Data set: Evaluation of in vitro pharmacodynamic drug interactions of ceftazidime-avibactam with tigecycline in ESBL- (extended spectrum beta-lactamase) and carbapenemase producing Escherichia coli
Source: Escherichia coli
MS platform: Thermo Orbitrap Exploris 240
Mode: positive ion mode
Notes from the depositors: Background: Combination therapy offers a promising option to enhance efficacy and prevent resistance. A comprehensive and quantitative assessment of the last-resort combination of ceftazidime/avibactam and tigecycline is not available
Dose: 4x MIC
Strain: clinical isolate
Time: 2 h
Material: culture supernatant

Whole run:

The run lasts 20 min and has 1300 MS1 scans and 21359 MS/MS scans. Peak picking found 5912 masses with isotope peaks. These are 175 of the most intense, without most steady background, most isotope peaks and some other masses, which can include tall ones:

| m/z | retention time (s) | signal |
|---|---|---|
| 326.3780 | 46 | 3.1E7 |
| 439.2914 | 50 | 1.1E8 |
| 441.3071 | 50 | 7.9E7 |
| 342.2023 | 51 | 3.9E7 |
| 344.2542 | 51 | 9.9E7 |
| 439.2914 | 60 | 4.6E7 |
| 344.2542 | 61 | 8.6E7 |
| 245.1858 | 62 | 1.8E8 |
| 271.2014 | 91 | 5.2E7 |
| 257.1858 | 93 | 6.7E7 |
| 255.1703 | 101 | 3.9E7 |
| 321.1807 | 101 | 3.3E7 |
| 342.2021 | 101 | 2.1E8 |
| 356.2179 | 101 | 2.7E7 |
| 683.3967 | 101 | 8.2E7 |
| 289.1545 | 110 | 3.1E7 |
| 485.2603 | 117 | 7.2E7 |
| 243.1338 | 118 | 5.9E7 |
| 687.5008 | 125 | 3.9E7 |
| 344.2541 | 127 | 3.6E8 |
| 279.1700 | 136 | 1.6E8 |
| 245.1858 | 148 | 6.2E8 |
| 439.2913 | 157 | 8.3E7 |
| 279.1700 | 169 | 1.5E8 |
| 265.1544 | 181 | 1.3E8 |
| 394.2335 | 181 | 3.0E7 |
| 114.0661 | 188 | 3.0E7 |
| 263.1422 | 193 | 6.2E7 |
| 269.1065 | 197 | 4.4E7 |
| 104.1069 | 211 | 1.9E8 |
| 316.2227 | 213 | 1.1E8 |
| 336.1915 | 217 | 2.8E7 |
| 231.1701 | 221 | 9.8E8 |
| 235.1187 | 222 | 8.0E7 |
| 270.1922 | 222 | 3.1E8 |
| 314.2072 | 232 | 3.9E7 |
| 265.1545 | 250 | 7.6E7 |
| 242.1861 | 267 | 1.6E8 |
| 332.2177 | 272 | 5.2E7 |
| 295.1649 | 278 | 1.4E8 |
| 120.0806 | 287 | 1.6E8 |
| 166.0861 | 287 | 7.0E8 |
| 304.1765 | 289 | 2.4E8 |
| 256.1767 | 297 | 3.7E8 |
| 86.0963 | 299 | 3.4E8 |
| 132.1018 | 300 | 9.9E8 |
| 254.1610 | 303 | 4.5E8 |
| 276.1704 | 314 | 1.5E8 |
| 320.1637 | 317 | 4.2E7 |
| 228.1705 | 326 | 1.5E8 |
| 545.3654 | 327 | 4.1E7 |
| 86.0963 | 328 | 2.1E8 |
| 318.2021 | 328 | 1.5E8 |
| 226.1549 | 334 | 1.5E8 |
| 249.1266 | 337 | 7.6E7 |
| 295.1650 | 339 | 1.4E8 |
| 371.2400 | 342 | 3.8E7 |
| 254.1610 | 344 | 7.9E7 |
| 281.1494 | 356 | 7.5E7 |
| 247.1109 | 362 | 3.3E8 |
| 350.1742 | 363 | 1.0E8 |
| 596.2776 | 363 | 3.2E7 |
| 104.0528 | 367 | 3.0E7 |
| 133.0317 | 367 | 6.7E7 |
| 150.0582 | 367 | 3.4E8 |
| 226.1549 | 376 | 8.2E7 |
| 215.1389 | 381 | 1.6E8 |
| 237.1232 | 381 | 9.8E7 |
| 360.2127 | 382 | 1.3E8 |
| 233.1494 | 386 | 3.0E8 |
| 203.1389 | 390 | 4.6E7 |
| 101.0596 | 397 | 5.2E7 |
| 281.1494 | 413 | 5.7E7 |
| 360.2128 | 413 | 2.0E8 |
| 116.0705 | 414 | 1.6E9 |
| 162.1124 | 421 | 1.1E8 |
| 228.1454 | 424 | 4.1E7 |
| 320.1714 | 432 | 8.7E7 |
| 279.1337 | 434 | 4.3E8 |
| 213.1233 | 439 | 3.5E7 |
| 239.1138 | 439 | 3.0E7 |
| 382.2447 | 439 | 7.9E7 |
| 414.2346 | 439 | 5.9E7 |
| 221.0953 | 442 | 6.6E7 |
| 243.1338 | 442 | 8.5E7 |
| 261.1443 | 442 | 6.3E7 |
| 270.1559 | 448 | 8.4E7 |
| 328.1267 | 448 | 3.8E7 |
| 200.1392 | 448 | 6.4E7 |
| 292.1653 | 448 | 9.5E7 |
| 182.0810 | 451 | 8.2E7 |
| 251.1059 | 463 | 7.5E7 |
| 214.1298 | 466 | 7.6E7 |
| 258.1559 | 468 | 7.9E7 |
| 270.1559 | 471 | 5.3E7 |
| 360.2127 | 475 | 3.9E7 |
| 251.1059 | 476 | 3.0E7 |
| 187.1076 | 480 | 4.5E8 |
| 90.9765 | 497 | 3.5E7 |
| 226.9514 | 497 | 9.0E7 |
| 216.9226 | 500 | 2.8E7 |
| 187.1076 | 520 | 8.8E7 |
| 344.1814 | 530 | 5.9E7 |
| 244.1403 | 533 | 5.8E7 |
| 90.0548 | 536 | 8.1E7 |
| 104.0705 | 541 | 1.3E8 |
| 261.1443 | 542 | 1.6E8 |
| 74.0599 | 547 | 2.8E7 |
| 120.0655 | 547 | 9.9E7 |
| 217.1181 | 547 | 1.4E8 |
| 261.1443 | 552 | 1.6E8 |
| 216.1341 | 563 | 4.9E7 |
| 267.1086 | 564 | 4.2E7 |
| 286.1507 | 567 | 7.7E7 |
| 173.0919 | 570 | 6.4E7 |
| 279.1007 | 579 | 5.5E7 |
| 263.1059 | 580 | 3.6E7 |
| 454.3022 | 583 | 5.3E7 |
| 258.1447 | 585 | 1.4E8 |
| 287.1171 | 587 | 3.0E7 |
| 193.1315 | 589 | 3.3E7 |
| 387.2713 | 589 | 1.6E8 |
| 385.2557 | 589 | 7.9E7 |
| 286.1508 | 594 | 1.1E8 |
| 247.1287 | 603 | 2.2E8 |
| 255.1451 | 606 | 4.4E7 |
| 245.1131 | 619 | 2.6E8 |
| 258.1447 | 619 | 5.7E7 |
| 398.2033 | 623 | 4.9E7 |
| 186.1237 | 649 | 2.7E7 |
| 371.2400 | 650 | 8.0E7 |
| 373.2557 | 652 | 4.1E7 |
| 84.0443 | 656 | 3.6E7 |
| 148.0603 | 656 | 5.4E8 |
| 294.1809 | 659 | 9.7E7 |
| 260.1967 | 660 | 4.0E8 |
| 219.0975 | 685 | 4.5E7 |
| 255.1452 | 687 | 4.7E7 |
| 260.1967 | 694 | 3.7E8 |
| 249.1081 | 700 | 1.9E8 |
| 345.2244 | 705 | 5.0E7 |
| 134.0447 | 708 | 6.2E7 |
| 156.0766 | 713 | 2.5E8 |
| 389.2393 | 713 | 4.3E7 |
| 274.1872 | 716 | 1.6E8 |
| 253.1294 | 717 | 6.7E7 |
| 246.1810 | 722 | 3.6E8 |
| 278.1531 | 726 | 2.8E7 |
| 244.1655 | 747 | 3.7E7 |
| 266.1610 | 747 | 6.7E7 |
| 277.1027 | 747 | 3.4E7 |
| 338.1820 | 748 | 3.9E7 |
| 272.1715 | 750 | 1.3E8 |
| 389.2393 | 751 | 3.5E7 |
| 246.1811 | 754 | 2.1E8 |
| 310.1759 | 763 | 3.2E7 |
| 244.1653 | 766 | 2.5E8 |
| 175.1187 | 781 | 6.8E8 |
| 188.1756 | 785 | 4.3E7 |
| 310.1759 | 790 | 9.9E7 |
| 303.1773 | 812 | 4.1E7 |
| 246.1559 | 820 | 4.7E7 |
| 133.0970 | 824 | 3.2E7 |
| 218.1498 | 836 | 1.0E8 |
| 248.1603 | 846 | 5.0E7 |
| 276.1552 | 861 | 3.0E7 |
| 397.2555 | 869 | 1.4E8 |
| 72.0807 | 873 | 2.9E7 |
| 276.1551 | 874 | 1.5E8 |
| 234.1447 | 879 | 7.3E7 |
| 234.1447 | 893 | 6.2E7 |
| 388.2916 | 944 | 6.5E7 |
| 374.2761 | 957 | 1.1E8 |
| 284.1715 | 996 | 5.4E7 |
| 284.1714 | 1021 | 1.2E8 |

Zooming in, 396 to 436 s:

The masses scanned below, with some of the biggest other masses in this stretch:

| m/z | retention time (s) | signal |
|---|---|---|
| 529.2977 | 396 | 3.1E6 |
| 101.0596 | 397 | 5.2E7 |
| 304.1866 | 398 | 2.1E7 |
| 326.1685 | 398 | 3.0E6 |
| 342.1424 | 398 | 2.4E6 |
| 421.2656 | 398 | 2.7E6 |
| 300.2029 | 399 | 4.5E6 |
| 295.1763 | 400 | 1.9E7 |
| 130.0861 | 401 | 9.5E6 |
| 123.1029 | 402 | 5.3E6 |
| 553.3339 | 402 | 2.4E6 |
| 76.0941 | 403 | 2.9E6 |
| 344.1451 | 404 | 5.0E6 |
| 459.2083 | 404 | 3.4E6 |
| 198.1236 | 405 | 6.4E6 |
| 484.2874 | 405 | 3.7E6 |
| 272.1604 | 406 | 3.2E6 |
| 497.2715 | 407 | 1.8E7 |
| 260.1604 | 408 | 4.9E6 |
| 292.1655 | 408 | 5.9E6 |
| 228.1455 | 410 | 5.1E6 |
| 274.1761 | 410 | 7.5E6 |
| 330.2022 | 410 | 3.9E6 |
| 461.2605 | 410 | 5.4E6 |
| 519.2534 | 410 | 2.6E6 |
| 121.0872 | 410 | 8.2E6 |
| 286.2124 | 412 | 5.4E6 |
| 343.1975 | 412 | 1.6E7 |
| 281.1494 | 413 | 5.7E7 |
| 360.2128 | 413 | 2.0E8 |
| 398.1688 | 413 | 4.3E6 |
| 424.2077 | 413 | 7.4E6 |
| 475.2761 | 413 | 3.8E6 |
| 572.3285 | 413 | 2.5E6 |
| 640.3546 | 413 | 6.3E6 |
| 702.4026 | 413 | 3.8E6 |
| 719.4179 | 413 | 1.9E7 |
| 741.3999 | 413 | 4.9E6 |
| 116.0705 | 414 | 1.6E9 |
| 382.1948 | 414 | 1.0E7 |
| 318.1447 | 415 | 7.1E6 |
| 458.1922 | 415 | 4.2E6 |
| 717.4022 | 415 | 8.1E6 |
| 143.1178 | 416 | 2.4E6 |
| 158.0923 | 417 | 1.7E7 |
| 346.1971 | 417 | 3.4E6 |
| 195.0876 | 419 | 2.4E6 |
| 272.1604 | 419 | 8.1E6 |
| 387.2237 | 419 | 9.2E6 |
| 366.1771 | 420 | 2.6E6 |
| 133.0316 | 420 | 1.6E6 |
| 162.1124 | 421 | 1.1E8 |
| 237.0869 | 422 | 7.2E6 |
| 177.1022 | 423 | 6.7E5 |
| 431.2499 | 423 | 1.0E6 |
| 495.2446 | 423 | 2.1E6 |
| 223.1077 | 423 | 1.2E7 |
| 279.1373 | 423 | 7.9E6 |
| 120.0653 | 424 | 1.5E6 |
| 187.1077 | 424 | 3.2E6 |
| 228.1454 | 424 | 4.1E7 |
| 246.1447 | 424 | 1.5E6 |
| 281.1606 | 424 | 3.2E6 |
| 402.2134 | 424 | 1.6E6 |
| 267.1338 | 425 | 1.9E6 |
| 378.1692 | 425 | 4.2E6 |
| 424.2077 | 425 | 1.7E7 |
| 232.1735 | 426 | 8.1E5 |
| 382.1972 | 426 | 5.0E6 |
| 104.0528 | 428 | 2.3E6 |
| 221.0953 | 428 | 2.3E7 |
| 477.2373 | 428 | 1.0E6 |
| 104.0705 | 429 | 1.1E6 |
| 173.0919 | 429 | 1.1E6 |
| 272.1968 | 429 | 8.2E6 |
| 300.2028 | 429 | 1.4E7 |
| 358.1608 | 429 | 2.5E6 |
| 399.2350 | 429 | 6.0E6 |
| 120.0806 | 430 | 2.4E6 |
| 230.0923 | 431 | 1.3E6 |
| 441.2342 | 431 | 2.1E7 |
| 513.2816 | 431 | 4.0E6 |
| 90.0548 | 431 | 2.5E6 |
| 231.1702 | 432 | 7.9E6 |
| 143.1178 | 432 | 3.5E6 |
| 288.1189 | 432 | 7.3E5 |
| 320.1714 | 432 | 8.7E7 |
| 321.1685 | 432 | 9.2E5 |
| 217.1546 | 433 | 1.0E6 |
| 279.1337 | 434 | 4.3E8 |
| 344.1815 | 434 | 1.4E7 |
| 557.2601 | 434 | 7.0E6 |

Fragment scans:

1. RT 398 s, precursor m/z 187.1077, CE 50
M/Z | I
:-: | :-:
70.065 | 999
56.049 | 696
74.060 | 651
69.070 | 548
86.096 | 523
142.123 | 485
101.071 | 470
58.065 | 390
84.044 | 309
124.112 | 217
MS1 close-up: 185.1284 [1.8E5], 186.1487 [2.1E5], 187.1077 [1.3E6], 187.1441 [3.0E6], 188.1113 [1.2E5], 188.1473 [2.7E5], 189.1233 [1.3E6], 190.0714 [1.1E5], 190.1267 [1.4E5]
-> Ion formula C8H15N2O3+; adduct and structure open. This scan alone may not settle the call. Confidence 0.95. The spectrum may be mixed.
Peak formulas, by exact mass: m/z 56.049 C3H6N+ | m/z 58.065 C3H8N+ | m/z 69.070 C5H9+ | m/z 70.065 C4H8N+ | m/z 74.060 C3H8NO+ | m/z 84.044 C4H6NO+ | m/z 86.096 C5H12N+ | m/z 101.071 C4H9N2O+ (C4H6O2 lost)

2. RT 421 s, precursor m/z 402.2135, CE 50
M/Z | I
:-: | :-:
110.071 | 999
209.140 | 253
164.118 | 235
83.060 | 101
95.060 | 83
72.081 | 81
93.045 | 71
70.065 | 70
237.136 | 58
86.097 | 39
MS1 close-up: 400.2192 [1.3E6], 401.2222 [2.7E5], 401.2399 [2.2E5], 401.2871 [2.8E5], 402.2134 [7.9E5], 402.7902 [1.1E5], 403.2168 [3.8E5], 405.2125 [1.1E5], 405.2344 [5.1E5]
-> [M+H]+ of C20H27N5O4; probably CC(C)C(NC(=O)C(N)Cc1cnc[nH]1)C(=O)NC(Cc1ccccc1)C(=O)O or a near isomer. Confidence 0.76.
Peak formulas, by exact mass: m/z 70.065 C4H8N+ | m/z 72.081 C4H10N+ | m/z 83.060 C4H7N2+ | m/z 93.045 C5H5N2+ | m/z 95.060 C5H7N2+ | m/z 110.071 C5H8N3+ | m/z 164.118 C9H14N3+ | m/z 209.140 C10H17N4O+

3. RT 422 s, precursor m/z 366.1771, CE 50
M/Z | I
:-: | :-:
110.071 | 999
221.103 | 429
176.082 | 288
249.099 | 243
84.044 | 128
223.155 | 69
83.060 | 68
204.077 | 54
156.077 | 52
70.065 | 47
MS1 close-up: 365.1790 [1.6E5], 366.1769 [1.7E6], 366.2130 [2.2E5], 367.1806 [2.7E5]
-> Likely formula C16H25N5O6 ([M+H-H2O]+, ion C16H24N5O5+). Confidence 0.86.
Peak formulas, by exact mass: m/z 70.065 C4H8N+ | m/z 83.060 C4H7N2+ | m/z 84.044 C4H6NO+ | m/z 110.071 C5H8N3+ | m/z 156.077 C6H10N3O2+ | m/z 176.082 C9H10N3O+ | m/z 204.077 C10H10N3O2+ | m/z 221.103 C10H13N4O2+ | m/z 223.155 C11H19N4O+ | m/z 249.099 C11H13N4O3+
Ranked candidates: CC(C)C(NC(=O)C(Cc1cnc[nH]1)NC(=O)C1CCC(=O)N1)C(=O)O as [M+H]+ (in silico) 0.13 | CC(C)C(NC(=O)C(Cc1cnc[nH]1)NC(=O)C(N)CCC(=O)O)C(=O)O as [M+H-H2O]+ 0.12 | not listed 0.75

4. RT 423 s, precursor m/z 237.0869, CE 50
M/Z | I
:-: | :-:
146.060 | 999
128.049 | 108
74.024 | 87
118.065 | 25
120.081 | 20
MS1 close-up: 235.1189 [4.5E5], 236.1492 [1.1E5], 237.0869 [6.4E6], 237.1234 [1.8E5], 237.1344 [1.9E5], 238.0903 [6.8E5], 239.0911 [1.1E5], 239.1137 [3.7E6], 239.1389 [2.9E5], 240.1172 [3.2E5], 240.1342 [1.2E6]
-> [M+H]+ of C11H12N2O4; a weak lead is 3-(3-hydroxy-2-oxo-2,3-dihydro-1H-indol-3-yl)-alanine, NC(CC1(O)C(=O)Nc2ccccc21)C(=O)O or something close to it. Confidence 0.51.
Peak formulas, by exact mass: m/z 74.024 C2H4NO2+ | m/z 128.049 C9H6N+ | m/z 146.060 C9H8NO+ (C2H5NO3 lost)
Ranked candidates for C11H12N2O4 [M+H]+: 3-(3-hydroxy-2-oxo-2,3-dihydro-1H-indol-3-yl)-alanine, NC(CC1(O)C(=O)Nc2ccccc21)C(=O)O 0.40 | not listed 0.60

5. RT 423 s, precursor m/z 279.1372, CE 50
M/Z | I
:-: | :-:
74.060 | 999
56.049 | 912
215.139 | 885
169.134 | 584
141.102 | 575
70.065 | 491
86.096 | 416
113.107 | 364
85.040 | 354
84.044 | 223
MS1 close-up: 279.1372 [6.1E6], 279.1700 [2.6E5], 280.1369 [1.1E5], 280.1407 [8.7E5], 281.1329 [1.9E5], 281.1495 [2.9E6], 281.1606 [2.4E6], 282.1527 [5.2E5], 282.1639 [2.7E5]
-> Likely formula C11H22N2O4S ([M+H]+, ion C11H23N2O4S+). Confidence 0.99. Class: Carboxylic acids and derivatives.
Peak formulas, by exact mass: m/z 56.049 C3H6N+ | m/z 70.065 C4H8N+ | m/z 74.060 C3H8NO+ | m/z 84.044 C4H6NO+ | m/z 85.040 C3H5N2O+ | m/z 86.096 C5H12N+ | m/z 113.107 C6H13N2+ | m/z 141.102 C7H13N2O+ | m/z 169.134 C9H17N2O+ | m/z 215.139 C10H19N2O3+ (CH4OS lost)

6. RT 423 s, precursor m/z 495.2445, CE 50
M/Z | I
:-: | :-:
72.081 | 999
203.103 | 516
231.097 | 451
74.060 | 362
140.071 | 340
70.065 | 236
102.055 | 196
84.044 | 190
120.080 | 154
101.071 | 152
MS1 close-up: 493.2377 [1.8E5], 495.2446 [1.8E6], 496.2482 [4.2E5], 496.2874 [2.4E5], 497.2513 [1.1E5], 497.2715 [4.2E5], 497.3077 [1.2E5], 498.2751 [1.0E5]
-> Ion formula C23H35N4O8+; adduct and structure open. Confidence 1.00.
Peak formulas, by exact mass: m/z 70.065 C4H8N+ | m/z 72.081 C4H10N+ | m/z 74.060 C3H8NO+ | m/z 84.044 C4H6NO+ | m/z 101.071 C4H9N2O+ | m/z 102.055 C4H8NO2+ | m/z 120.080 C8H10N+ | m/z 140.071 C7H10NO2+ | m/z 203.103 C8H15N2O4+ | m/z 231.097 C9H15N2O5+

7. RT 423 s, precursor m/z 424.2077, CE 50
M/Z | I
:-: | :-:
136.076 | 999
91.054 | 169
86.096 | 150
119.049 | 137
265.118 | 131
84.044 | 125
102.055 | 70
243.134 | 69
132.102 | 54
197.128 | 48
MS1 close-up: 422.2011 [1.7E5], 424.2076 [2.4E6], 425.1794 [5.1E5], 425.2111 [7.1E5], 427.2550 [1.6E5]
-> [M+H]+ of C20H29N3O7; a weak lead is Tyr-Ile-Glu, CCC(C)C(NC(=O)C(N)Cc1ccc(O)cc1)C(=O)NC(CCC(=O)O)C(=O)O or something close to it. Confidence 0.52.
Peak formulas, by exact mass: m/z 84.044 C4H6NO+ | m/z 86.096 C5H12N+ | m/z 91.054 C7H7+ | m/z 102.055 C4H8NO2+ | m/z 119.049 C8H7O+ | m/z 132.102 C6H14NO2+ | m/z 136.076 C8H10NO+ | m/z 197.128 C10H17N2O2+ | m/z 243.134 C11H19N2O4+ | m/z 265.118 C13H17N2O4+

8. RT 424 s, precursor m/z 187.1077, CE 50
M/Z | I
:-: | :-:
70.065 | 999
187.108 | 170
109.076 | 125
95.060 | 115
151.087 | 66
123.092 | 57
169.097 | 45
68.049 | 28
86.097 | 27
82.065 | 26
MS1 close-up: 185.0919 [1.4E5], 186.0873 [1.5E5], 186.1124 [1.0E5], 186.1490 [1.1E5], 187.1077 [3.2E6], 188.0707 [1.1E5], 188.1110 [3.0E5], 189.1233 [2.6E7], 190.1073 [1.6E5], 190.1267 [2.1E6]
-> Ion formula C8H15N2O3+; adduct and structure open. May be an in-source fragment. Confidence 1.00.
Peak formulas, by exact mass: m/z 70.065 C4H8N+ | m/z 95.060 C5H7N2+ (C3H8O3 lost) | m/z 109.076 C6H9N2+ (C2H6O3 lost) | m/z 123.092 C7H11N2+ (CH2O2 + H2O lost) | m/z 151.087 C8H11N2O+ (2 H2O lost) | m/z 169.097 C8H13N2O2+ (H2O lost) | m/z 187.108 C8H15N2O3+ (precursor)

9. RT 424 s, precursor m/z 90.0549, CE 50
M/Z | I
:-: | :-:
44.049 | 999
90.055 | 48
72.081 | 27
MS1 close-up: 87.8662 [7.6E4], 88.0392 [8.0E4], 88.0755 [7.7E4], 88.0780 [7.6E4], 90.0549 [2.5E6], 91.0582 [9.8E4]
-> Ion formula C3H8NO2+; adduct and structure open. Confidence 1.00.
Peak formulas, by exact mass: m/z 44.049 C2H6N+ (CH2O2 lost) | m/z 90.055 C3H8NO2+ (precursor)
Ranked candidates for C3H7NO2 [M+H]+: Alanine, CC(N)C(=O)O 0.05 | Sarcosine, CNCC(=O)O 0.04 | beta-Alanine, NCCC(=O)O 0.04 | not listed 0.87

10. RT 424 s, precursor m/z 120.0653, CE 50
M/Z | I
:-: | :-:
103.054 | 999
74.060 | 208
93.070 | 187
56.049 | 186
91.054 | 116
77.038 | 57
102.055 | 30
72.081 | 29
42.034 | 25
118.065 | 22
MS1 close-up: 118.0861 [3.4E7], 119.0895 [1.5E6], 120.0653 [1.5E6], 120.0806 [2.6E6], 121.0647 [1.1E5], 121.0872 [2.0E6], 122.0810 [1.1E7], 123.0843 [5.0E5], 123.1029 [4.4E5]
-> Ion formula C4H10NO3+; adduct and structure open. The spectrum may be mixed.

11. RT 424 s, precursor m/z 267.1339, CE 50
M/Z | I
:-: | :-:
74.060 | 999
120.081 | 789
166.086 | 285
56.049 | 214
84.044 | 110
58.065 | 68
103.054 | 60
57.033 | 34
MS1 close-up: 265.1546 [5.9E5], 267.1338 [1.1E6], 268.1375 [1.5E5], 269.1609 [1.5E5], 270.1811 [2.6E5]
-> [M+H]+ of H-Thr-Phe-OH (C13H18N2O4); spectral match. C(=O)(NC(Cc1ccccc1)C(=O)O)C(N)C(C)O.
Peak formulas, by exact mass: m/z 56.049 C3H6N+ | m/z 57.033 C3H5O+ | m/z 58.065 C3H8N+ | m/z 74.060 C3H8NO+ | m/z 84.044 C4H6NO+ | m/z 120.081 C8H10N+ phenylalanine immonium | m/z 166.086 C9H12NO2+ from *NC(Cc1ccccc1)C(=O)O

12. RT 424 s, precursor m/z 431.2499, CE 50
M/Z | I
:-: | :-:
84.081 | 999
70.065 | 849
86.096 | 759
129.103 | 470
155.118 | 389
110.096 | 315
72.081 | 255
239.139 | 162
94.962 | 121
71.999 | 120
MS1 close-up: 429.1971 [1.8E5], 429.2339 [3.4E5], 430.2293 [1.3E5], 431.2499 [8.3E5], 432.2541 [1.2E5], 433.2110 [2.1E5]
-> Tentative composition C19H35N4O7+. Confidence 0.57.
Peak formulas, by exact mass: m/z 70.065 C4H8N+ | m/z 72.081 C4H10N+ | m/z 84.081 C5H10N+ | m/z 86.096 C5H12N+ | m/z 110.096 C7H12N+ | m/z 129.103 C6H13N2O+ | m/z 155.118 C8H15N2O+ | m/z 239.139 C12H19N2O3+

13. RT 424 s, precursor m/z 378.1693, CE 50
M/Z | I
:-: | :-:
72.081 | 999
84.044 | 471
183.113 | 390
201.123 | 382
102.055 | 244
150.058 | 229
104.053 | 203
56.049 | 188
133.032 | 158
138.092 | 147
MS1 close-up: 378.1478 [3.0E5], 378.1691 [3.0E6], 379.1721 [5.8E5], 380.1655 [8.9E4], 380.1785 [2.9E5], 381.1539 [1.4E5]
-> [M+H]+ of C15H27N3O6S; a weak lead is Glu-Val-Met, CSCCC(NC(=O)C(NC(=O)C(N)CCC(=O)O)C(C)C)C(=O)O or something close to it. Confidence 0.52.
Peak formulas, by exact mass: m/z 56.049 C3H6N+ | m/z 72.081 C4H10N+ | m/z 84.044 C4H6NO+ | m/z 102.055 C4H8NO2+ | m/z 104.053 C4H10NS+ | m/z 133.032 C5H9O2S+ | m/z 138.092 C8H12NO+ | m/z 150.058 C5H12NO2S+ | m/z 183.113 C9H15N2O2+ | m/z 201.123 C9H17N2O3+

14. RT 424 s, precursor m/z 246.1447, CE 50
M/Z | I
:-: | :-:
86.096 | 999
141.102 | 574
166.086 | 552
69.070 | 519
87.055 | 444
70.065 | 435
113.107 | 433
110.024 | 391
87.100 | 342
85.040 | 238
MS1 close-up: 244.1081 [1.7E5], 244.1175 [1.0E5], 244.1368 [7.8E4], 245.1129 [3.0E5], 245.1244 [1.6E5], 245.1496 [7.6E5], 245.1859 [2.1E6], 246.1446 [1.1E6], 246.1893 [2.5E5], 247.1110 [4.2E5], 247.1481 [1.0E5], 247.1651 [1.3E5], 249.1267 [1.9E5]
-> Likely formula C10H19N3O4 ([M+H]+, ion C10H20N3O4+). Confidence 1.00. Class: Carboxylic acids and derivatives.
Peak formulas, by exact mass: m/z 69.070 C5H9+ | m/z 70.065 C4H8N+ | m/z 85.040 C3H5N2O+ | m/z 86.096 C5H12N+ | m/z 87.055 C3H7N2O+ | m/z 110.024 C5H4NO2+ | m/z 113.107 C6H13N2+ | m/z 141.102 C7H13N2O+ | m/z 166.086 C9H12NO2+

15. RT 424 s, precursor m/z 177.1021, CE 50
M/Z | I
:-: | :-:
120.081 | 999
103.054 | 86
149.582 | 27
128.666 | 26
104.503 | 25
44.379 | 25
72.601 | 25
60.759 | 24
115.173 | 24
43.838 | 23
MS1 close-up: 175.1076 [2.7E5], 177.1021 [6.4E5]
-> Ion formula C10H13N2O+; adduct and structure open. May be an in-source fragment. Confidence 1.00.
Peak formulas, by exact mass: m/z 103.054 C8H7+ (C2H6N2O lost) | m/z 120.081 C8H10N+ (C2H3NO lost)

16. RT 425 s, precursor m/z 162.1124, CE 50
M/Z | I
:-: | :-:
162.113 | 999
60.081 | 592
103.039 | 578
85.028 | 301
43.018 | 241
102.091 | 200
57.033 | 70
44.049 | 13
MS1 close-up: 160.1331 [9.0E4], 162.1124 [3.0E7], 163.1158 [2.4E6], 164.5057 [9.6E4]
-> Ion formula C7H16NO3+; adduct and structure open. Confidence 1.00. Class: Organonitrogen compounds.
Peak formulas, by exact mass: m/z 43.018 C2H3O+ | m/z 57.033 C3H5O+ | m/z 60.081 C3H10N+ | m/z 85.028 C4H5O2+ | m/z 102.091 C5H12NO+ (C2H4O2 lost) | m/z 103.039 C4H7O3+ (C3H9N lost) | m/z 162.113 C7H16NO3+ (precursor)

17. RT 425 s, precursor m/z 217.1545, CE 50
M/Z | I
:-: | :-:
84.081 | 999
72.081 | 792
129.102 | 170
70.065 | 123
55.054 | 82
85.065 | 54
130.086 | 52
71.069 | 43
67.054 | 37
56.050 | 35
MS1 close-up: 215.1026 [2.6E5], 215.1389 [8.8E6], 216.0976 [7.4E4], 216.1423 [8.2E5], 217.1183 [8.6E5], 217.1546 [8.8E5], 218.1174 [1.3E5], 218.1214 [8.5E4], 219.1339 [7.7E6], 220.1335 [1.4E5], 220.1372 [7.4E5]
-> Likely formula C10H20N2O3 ([M+H]+, ion C10H21N2O3+). Confidence 0.84. The spectrum may be mixed.
Peak formulas, by exact mass: m/z 55.054 C4H7+ | m/z 70.065 C4H8N+ | m/z 72.081 C4H10N+ | m/z 84.081 C5H10N+ | m/z 85.065 C5H9O+ | m/z 129.102 C6H13N2O+ (C4H8O2 lost) | m/z 130.086 C6H12NO2+ (C4H9NO lost)
Ranked candidates for C10H20N2O3 [M+H]+: Valylvaline, CC(C)C(N)C(=O)NC(C(=O)O)C(C)C 0.12 | not listed 0.88

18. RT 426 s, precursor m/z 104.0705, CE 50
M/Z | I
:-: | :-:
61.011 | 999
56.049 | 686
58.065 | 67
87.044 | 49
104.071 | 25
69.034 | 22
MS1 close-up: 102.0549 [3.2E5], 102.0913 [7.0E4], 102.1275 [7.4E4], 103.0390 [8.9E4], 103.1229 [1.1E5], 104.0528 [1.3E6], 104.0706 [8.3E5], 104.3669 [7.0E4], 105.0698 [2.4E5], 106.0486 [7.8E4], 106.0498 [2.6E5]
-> Likely formula C4H9NO2 ([M+H]+, ion C4H10NO2+). Some main peaks are unassigned, so the spectrum may be mixed. The spectrum may be mixed.

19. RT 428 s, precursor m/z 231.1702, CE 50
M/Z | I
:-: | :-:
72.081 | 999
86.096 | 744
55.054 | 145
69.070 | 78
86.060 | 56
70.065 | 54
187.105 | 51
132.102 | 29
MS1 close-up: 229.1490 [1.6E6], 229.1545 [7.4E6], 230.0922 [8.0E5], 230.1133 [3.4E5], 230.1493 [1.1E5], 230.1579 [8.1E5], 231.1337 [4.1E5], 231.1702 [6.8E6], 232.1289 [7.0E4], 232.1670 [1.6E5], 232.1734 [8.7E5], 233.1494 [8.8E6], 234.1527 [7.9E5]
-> Level 3: C11H22N2O3 | [M+H]+ | ValylIsoleucine or isomer | CCC(C)C(NC(=O)C(N)C(C)C)C(=O)O.
Peak formulas, by exact mass: m/z 55.054 C4H7+ | m/z 70.065 C4H8N+ | m/z 72.081 C4H10N+ | m/z 86.096 C5H12N+ | m/z 132.102 C6H14NO2+ (C5H9NO lost)

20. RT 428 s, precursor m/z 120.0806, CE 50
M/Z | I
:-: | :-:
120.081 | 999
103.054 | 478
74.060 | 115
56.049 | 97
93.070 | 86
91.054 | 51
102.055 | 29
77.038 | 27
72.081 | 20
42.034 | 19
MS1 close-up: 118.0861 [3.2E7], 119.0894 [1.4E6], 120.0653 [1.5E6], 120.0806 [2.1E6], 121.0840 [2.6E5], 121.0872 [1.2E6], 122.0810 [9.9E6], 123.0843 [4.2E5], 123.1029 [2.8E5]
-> Ion formula C8H10N+; adduct and structure open. May be an in-source fragment. Confidence 1.00.
Peak formulas, by exact mass: m/z 42.034 C2H4N+ (C6H6 lost) | m/z 56.049 C3H6N+ (C5H4 lost) | m/z 77.038 C6H5+ (C2H5N lost) | m/z 91.054 C7H7+ (CH3N lost) | m/z 93.070 C7H9+ (HCN lost) | m/z 103.054 C8H7+ (NH3 lost) | m/z 120.081 C8H10N+ (precursor)

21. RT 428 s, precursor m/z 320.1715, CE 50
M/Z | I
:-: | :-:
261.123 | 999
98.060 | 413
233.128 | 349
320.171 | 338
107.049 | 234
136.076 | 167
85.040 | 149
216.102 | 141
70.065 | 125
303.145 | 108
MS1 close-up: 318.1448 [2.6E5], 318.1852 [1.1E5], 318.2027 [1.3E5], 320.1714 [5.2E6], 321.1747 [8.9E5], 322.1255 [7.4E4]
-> Likely formula C15H21N5O3 ([M+H]+, ion C15H22N5O3+). Confidence 0.99.
Peak formulas, by exact mass: m/z 70.065 C4H8N+ | m/z 85.040 C3H5N2O+ | m/z 98.060 C5H8NO+ | m/z 107.049 C7H7O+ | m/z 136.076 C8H10NO+ | m/z 216.102 C13H14NO2+ | m/z 233.128 C13H17N2O2+ (C2H5N3O lost) | m/z 261.123 C14H17N2O3+ (CH5N3 lost) | m/z 303.145 C15H19N4O3+ (NH3 lost) | m/z 320.171 C15H22N5O3+ (precursor)
Ranked candidates for C15H21N5O3 [M+H]+: N=C(N)NCCCC1NC(=O)C(Cc2ccc(O)cc2)NC1=O 0.50 | not listed 0.50

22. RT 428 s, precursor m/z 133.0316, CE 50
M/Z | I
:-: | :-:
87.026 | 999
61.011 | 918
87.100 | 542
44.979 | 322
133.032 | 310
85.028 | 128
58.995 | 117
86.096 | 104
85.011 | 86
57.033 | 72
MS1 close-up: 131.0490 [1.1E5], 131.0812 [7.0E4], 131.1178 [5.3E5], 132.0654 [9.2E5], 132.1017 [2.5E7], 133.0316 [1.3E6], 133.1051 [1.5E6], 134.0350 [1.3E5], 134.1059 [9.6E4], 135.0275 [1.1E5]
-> Losses from the precursor: CH2O2 to 87.026. Fragments with one fitting formula: 85.028 C4H5O2+, 57.033 C3H5O+. The spectrum may be mixed.

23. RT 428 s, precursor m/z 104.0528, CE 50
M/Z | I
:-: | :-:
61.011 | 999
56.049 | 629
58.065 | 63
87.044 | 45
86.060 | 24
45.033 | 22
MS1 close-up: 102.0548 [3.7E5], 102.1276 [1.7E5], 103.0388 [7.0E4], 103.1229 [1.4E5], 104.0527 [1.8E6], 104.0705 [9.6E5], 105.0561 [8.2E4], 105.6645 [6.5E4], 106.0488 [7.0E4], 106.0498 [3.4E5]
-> Ion formula C4H10NS+; adduct and structure open. Confidence 1.00.
Peak formulas, by exact mass: m/z 56.049 C3H6N+ (CH4S lost) | m/z 58.065 C3H8N+ (CH2S lost) | m/z 61.011 C2H5S+ (C2H5N lost)

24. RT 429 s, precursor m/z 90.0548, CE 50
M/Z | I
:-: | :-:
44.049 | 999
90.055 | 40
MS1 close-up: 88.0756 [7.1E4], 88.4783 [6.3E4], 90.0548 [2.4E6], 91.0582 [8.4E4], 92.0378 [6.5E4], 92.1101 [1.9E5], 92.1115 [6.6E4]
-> Ion formula C3H8NO2+; adduct and structure open. Confidence 1.00.
Peak formulas, by exact mass: m/z 44.049 C2H6N+ (CH2O2 lost) | m/z 90.055 C3H8NO2+ (precursor)
Ranked candidates for C3H7NO2 [M+H]+: Alanine, CC(N)C(=O)O 0.34 | not listed 0.66

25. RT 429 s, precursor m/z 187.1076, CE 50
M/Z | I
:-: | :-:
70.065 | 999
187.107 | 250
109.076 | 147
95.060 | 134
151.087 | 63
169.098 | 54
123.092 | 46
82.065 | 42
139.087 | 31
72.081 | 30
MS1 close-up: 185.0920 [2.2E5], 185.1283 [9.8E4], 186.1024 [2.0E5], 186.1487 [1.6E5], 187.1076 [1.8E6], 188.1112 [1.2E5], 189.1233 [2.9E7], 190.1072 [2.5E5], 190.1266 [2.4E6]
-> Ion formula C8H15N2O3+; adduct and structure open. May be an in-source fragment. Confidence 1.00.
Peak formulas, by exact mass: m/z 70.065 C4H8N+ | m/z 82.065 C5H8N+ | m/z 95.060 C5H7N2+ (C3H8O3 lost) | m/z 109.076 C6H9N2+ (C2H6O3 lost) | m/z 123.092 C7H11N2+ (CH2O2 + H2O lost) | m/z 151.087 C8H11N2O+ (2 H2O lost) | m/z 169.098 C8H13N2O2+ (H2O lost) | m/z 187.107 C8H15N2O3+ (precursor)

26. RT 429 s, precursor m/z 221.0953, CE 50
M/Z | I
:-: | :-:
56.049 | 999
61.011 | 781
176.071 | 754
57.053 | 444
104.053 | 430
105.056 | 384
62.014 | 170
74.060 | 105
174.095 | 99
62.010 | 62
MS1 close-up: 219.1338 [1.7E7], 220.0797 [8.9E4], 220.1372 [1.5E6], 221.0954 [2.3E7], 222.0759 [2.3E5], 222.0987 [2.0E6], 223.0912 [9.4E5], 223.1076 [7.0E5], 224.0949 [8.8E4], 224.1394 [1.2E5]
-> Likely formula C8H16N2O3S ([M+H]+, ion C8H17N2O3S+). Confidence 0.99.
Peak formulas, by exact mass: m/z 56.049 C3H6N+ | m/z 61.011 C2H5S+ | m/z 74.060 C3H8NO+ | m/z 104.053 C4H10NS+ | m/z 105.056 C7H7N+•
Ranked candidates for C8H16N2O3S [M+H]+: H-Met-Ala-OH, CSCCC(N)C(=O)NC(C)C(=O)O 0.43 | Alanyl-methionine, CSCCC(NC(=O)C(C)N)C(=O)O 0.16 | not listed 0.41

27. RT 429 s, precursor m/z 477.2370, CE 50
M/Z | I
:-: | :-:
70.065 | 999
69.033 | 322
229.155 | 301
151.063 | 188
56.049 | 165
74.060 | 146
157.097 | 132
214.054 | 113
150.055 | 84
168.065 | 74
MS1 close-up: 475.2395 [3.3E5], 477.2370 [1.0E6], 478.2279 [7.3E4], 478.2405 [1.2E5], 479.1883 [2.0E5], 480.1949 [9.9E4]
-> Likely formula C20H36N4O7S ([M+H]+, ion C20H37N4O7S+). This scan alone may not settle the call. Confidence 0.91.
Peak formulas, by exact mass: m/z 56.049 C3H6N+ | m/z 69.033 C4H5O+ | m/z 70.065 C4H8N+ | m/z 74.060 C3H8NO+ | m/z 150.055 C8H8NO2+ | m/z 151.063 C8H9NO2+• | m/z 157.097 C7H13N2O2+ | m/z 168.065 C8H10NO3+ | m/z 229.155 C11H21N2O3+

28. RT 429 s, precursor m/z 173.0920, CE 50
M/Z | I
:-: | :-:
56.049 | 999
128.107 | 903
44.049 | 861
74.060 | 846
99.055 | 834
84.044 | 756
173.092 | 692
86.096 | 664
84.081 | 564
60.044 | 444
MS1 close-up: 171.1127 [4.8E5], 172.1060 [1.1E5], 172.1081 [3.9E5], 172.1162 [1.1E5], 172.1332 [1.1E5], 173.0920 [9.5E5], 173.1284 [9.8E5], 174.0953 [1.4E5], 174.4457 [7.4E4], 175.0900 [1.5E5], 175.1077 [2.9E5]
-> Ion formula C7H13N2O3+; adduct and structure open. Confidence 0.94.
Peak formulas, by exact mass: m/z 44.049 C2H6N+ | m/z 56.049 C3H6N+ | m/z 60.044 C2H6NO+ | m/z 74.060 C3H8NO+ (C4H5NO2 lost) | m/z 84.044 C4H6NO+ (C3H7NO2 lost) | m/z 84.081 C5H10N+ (C2H3NO3 lost) | m/z 86.096 C5H12N+ (C2HNO3 lost) | m/z 99.055 C4H7N2O+ (C3H6O2 lost) | m/z 173.092 C7H13N2O3+ (precursor)

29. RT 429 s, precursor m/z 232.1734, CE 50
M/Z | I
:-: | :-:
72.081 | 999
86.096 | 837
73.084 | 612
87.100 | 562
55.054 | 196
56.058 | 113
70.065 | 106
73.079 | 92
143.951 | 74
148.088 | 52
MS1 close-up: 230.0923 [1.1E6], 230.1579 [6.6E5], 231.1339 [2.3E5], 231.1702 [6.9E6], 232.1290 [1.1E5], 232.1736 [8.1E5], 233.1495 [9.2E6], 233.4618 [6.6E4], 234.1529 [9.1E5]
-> [M+H]+ of C11H22N2O3; a weak lead is ValylIsoleucine, CCC(C)C(NC(=O)C(N)C(C)C)C(=O)O or something close to it. The selected precursor is its M+1 isotope peak. Confidence 0.51.

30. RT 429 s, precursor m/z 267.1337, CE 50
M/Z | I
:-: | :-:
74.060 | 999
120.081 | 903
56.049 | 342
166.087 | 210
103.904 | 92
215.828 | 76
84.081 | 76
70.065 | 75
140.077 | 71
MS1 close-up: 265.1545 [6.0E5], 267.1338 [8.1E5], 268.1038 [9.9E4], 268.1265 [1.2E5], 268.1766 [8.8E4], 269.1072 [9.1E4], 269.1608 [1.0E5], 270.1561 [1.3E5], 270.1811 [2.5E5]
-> H-Thr-Phe-OH, CC(O)C(N)C(=O)NC(Cc1ccccc1)C(=O)O or a close isomer (C13H18N2O4, [M+H]+). Confidence 0.91.
Peak formulas, by exact mass: m/z 56.049 C3H6N+ | m/z 70.065 C4H8N+ | m/z 74.060 C3H8NO+ | m/z 84.081 C5H10N+ | m/z 120.081 C8H10N+ | m/z 166.087 C9H12NO2+

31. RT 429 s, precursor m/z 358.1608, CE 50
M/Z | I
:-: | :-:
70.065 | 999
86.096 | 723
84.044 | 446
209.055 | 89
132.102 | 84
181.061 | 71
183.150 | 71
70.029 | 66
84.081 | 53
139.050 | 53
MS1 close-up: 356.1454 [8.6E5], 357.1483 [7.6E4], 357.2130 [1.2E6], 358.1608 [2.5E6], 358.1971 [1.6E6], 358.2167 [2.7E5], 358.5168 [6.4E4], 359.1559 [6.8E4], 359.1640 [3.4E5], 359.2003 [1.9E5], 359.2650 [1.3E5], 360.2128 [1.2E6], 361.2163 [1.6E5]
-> Likely formula C15H23N3O7 ([M+H]+, ion C15H24N3O7+). Confidence 0.88.
Peak formulas, by exact mass: m/z 70.029 C3H4NO+ | m/z 70.065 C4H8N+ | m/z 84.044 C4H6NO+ | m/z 84.081 C5H10N+ | m/z 86.096 C5H12N+ | m/z 132.102 C6H14NO2+ | m/z 139.050 C6H7N2O2+ | m/z 181.061 C8H9N2O3+ | m/z 183.150 C10H19N2O+ | m/z 209.055 C9H9N2O4+
Ranked candidates for C15H23N3O7 [M+H]+: CCC(C)C(NC(=O)C(CC(=O)O)NC(=O)C1CCC(=O)N1)C(=O)O (in silico) 0.14 | not listed 0.86

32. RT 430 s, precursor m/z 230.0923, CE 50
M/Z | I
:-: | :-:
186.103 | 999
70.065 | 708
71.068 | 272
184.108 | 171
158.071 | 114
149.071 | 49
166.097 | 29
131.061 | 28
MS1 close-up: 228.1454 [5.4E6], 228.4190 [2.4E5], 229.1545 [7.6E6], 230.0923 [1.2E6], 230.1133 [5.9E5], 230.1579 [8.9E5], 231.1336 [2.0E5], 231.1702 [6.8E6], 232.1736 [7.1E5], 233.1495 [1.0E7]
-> Tentative composition C12H12N3O2+. Confidence 0.55. The spectrum may be mixed.
Peak formulas, by exact mass: m/z 70.065 C4H8N+ | m/z 149.071 C8H9N2O+ (C4H3NO lost) | m/z 158.071 C9H8N3+ (C3H4O2 lost) | m/z 186.103 C11H12N3+ (CO2 lost)

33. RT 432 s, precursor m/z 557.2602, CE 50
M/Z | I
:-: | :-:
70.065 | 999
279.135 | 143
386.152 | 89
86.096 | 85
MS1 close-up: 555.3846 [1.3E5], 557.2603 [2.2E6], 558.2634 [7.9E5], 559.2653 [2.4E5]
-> Tentative composition C28H37N4O8+. Confidence 0.82.
Peak formulas, by exact mass: m/z 70.065 C4H8N+ | m/z 86.096 C5H12N+ | m/z 279.135 C14H19N2O4+

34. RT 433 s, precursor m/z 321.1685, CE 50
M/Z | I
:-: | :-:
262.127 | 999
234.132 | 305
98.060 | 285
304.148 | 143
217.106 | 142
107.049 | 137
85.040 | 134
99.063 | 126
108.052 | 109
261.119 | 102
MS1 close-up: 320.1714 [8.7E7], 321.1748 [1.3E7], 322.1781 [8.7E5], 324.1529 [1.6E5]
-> Reads as magnesium adduct ion (MgC12H29N2O4S+). Confidence 0.57. The spectrum may be mixed.

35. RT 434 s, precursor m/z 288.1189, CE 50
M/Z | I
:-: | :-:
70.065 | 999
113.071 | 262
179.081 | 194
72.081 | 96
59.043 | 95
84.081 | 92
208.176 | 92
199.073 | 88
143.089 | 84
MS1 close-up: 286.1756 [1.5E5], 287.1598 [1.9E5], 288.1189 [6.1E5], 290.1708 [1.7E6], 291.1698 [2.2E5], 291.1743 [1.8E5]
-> Tentative formulas, best first: C11H18N3O6+ 0.84. Top candidate: [M+H]+ of C11H17N3O6. If C11H18N3O6+: assigned ions: 179.081 C9H11N2O2+, 113.071 C5H9N2O+, 84.081 C5H10N+, 72.081 C4H10N+, 70.065 C4H8N+.

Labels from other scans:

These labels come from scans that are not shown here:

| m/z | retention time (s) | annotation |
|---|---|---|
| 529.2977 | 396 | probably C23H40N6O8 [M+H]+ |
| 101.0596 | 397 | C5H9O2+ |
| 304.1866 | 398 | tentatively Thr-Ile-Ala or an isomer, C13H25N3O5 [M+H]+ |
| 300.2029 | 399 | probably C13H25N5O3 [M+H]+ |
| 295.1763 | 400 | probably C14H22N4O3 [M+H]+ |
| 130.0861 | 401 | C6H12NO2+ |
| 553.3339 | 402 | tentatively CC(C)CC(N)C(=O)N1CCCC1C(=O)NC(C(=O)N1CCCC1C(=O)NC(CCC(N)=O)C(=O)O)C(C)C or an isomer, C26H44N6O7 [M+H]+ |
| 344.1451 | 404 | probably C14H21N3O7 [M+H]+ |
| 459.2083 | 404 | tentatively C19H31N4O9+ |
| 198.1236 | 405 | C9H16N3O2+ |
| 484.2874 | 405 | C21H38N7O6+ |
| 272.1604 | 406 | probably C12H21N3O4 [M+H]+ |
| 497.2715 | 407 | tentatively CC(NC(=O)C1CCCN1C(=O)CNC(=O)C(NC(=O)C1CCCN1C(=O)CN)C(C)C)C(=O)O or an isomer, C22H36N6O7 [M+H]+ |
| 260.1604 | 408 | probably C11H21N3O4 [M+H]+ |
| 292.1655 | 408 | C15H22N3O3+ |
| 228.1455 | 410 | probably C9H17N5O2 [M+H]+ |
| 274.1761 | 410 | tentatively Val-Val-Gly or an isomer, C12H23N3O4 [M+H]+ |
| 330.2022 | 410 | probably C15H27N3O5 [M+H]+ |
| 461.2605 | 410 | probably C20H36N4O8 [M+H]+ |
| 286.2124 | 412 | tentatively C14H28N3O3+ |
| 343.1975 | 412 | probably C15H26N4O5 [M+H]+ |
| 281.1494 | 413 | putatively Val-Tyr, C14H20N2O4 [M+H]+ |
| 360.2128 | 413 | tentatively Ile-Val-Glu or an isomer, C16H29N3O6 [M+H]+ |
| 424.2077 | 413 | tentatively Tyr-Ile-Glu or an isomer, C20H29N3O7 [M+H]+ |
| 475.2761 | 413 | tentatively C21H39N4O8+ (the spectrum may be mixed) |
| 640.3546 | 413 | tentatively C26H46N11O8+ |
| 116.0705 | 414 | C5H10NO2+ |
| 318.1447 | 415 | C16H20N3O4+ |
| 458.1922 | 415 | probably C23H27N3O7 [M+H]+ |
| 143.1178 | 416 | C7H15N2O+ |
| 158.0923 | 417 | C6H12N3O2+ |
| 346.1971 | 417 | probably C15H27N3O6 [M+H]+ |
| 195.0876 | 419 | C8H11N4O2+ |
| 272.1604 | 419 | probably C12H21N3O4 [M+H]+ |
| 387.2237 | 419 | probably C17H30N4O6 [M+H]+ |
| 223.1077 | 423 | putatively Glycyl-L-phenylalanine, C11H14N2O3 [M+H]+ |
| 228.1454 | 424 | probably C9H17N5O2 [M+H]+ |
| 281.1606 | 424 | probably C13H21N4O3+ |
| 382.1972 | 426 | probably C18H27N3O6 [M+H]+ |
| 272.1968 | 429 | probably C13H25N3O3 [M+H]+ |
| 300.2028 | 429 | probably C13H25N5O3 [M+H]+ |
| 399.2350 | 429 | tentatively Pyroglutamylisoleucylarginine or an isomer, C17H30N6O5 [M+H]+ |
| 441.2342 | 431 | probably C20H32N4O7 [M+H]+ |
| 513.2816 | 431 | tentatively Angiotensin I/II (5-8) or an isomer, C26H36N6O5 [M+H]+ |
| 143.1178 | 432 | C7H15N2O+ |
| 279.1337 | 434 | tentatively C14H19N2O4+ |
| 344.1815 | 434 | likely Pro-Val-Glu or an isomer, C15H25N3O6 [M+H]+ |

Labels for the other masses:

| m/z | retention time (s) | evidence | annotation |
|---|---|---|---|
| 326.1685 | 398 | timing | probably [M+Na]+ of the molecule that gives 304.1866 (tentatively Thr-Ile-Ala or an isomer) |
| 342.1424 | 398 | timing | probably [M+K]+ of the molecule that gives 304.1866 (tentatively Thr-Ile-Ala or an isomer) |
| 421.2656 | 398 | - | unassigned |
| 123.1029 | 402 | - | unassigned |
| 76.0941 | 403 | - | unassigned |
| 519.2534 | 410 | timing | probably [M+Na]+ of the molecule that gives 497.2715 (C22H36N6O7) |
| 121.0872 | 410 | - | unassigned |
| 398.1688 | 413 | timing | probably [M+K]+ of the molecule that gives 360.2128 (tentatively Ile-Val-Glu or an isomer) |
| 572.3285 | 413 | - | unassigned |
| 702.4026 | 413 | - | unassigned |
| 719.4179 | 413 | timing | probably [2M+H]+ of the molecule that gives 360.2128 (tentatively Ile-Val-Glu or an isomer) |
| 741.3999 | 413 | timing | probably [2M+Na]+ of the molecule that gives 360.2128 (tentatively Ile-Val-Glu or an isomer) |
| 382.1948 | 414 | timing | probably [M+Na]+ of the molecule that gives 360.2128 (tentatively Ile-Val-Glu or an isomer) |
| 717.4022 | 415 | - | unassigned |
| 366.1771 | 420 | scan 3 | probably C16H25N5O6 [M+H-H2O]+ |
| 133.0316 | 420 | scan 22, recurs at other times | unassigned (perhaps background, or a peak's tail) |
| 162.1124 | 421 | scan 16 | C7H16NO3+ |
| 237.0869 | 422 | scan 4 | tentatively 3-(3-hydroxy-2-oxo-2,3-dihydro-1H-indol-3-yl)-alanine or an isomer, C11H12N2O4 [M+H]+ |
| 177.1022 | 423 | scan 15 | C10H13N2O+ |
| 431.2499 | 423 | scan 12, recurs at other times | tentatively C19H35N4O7+ (perhaps background, or a peak's tail) |
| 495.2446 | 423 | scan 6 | C23H35N4O8+ |
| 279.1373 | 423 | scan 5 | probably C11H22N2O4S [M+H]+ |
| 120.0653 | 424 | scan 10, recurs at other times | probably C4H10NO3+ (the spectrum may be mixed) (perhaps background, or a peak's tail) |
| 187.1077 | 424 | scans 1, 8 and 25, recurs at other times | probably C8H15N2O3+ (the spectrum may be mixed) (perhaps background, or a peak's tail) |
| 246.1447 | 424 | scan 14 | probably C10H19N3O4 [M+H]+ |
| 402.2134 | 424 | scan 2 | likely CC(C)C(NC(=O)C(N)Cc1cnc[nH]1)C(=O)NC(Cc1ccccc1)C(=O)O or an isomer, C20H27N5O4 [M+H]+ |
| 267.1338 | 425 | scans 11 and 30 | putatively H-Thr-Phe-OH, C13H18N2O4 [M+H]+ |
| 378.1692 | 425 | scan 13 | tentatively Glu-Val-Met or an isomer, C15H27N3O6S [M+H]+ |
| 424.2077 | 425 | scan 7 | tentatively Tyr-Ile-Glu or an isomer, C20H29N3O7 [M+H]+ |
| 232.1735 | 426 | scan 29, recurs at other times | perhaps an isotope peak of C11H23N2O3+ (perhaps background, or a peak's tail) |
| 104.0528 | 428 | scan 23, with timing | C4H10NS+, probably an in-source fragment of the molecule that gives 221.0953 (C8H16N2O3S) |
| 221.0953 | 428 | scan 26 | probably C8H16N2O3S [M+H]+ |
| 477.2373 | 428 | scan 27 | probably C20H36N4O7S [M+H]+ |
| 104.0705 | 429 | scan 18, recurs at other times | probably C4H9NO2 [M+H]+ (the spectrum may be mixed) (perhaps background, or a peak's tail) |
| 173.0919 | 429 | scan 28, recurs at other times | C7H13N2O3+ (perhaps background, or a peak's tail) |
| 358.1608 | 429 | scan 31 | probably C15H23N3O7 [M+H]+ |
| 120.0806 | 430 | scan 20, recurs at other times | C8H10N+ (perhaps background, or a peak's tail) |
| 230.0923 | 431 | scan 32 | tentatively C12H12N3O2+ (the spectrum may be mixed) |
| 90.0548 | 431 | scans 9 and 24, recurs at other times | C3H8NO2+ (perhaps background, or a peak's tail) |
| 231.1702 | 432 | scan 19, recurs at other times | tentatively ValylIsoleucine or an isomer, C11H22N2O3 [M+H]+ (perhaps background, or a peak's tail) |
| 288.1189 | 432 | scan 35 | unassigned |
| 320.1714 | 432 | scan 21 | probably C15H21N5O3 [M+H]+ |
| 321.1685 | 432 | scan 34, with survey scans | probably an isotope peak of 320.1714 |
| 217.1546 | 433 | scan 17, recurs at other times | probably C10H20N2O3 [M+H]+ (the spectrum may be mixed) (perhaps background, or a peak's tail) |
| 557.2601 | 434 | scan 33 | tentatively C28H37N4O8+ |

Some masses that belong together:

- At 398 s, 3 masses probably come from one molecule, tentatively Thr-Ile-Ala or an isomer (C13H25N3O5): 304.1866 [M+H]+, 326.1685 [M+Na]+ and 342.1424 [M+K]+.
- At 407 s, 2 masses probably come from one molecule, tentatively CC(NC(=O)C1CCCN1C(=O)CNC(=O)C(NC(=O)C1CCCN1C(=O)CN)C(C)C)C(=O)O or an isomer (C22H36N6O7): 497.2715 [M+H]+ and 519.2534 [M+Na]+.
- At 413 s, 5 masses probably come from one molecule, tentatively Ile-Val-Glu or an isomer (C16H29N3O6): 360.2128 [M+H]+, 382.1948 [M+Na]+, 398.1688 [M+K]+, 719.4179 [2M+H]+ and 741.3999 [2M+Na]+.
- At 428 s, 2 masses probably come from one molecule, C8H16N2O3S: 221.0953 [M+H]+ and 104.0528 fragment.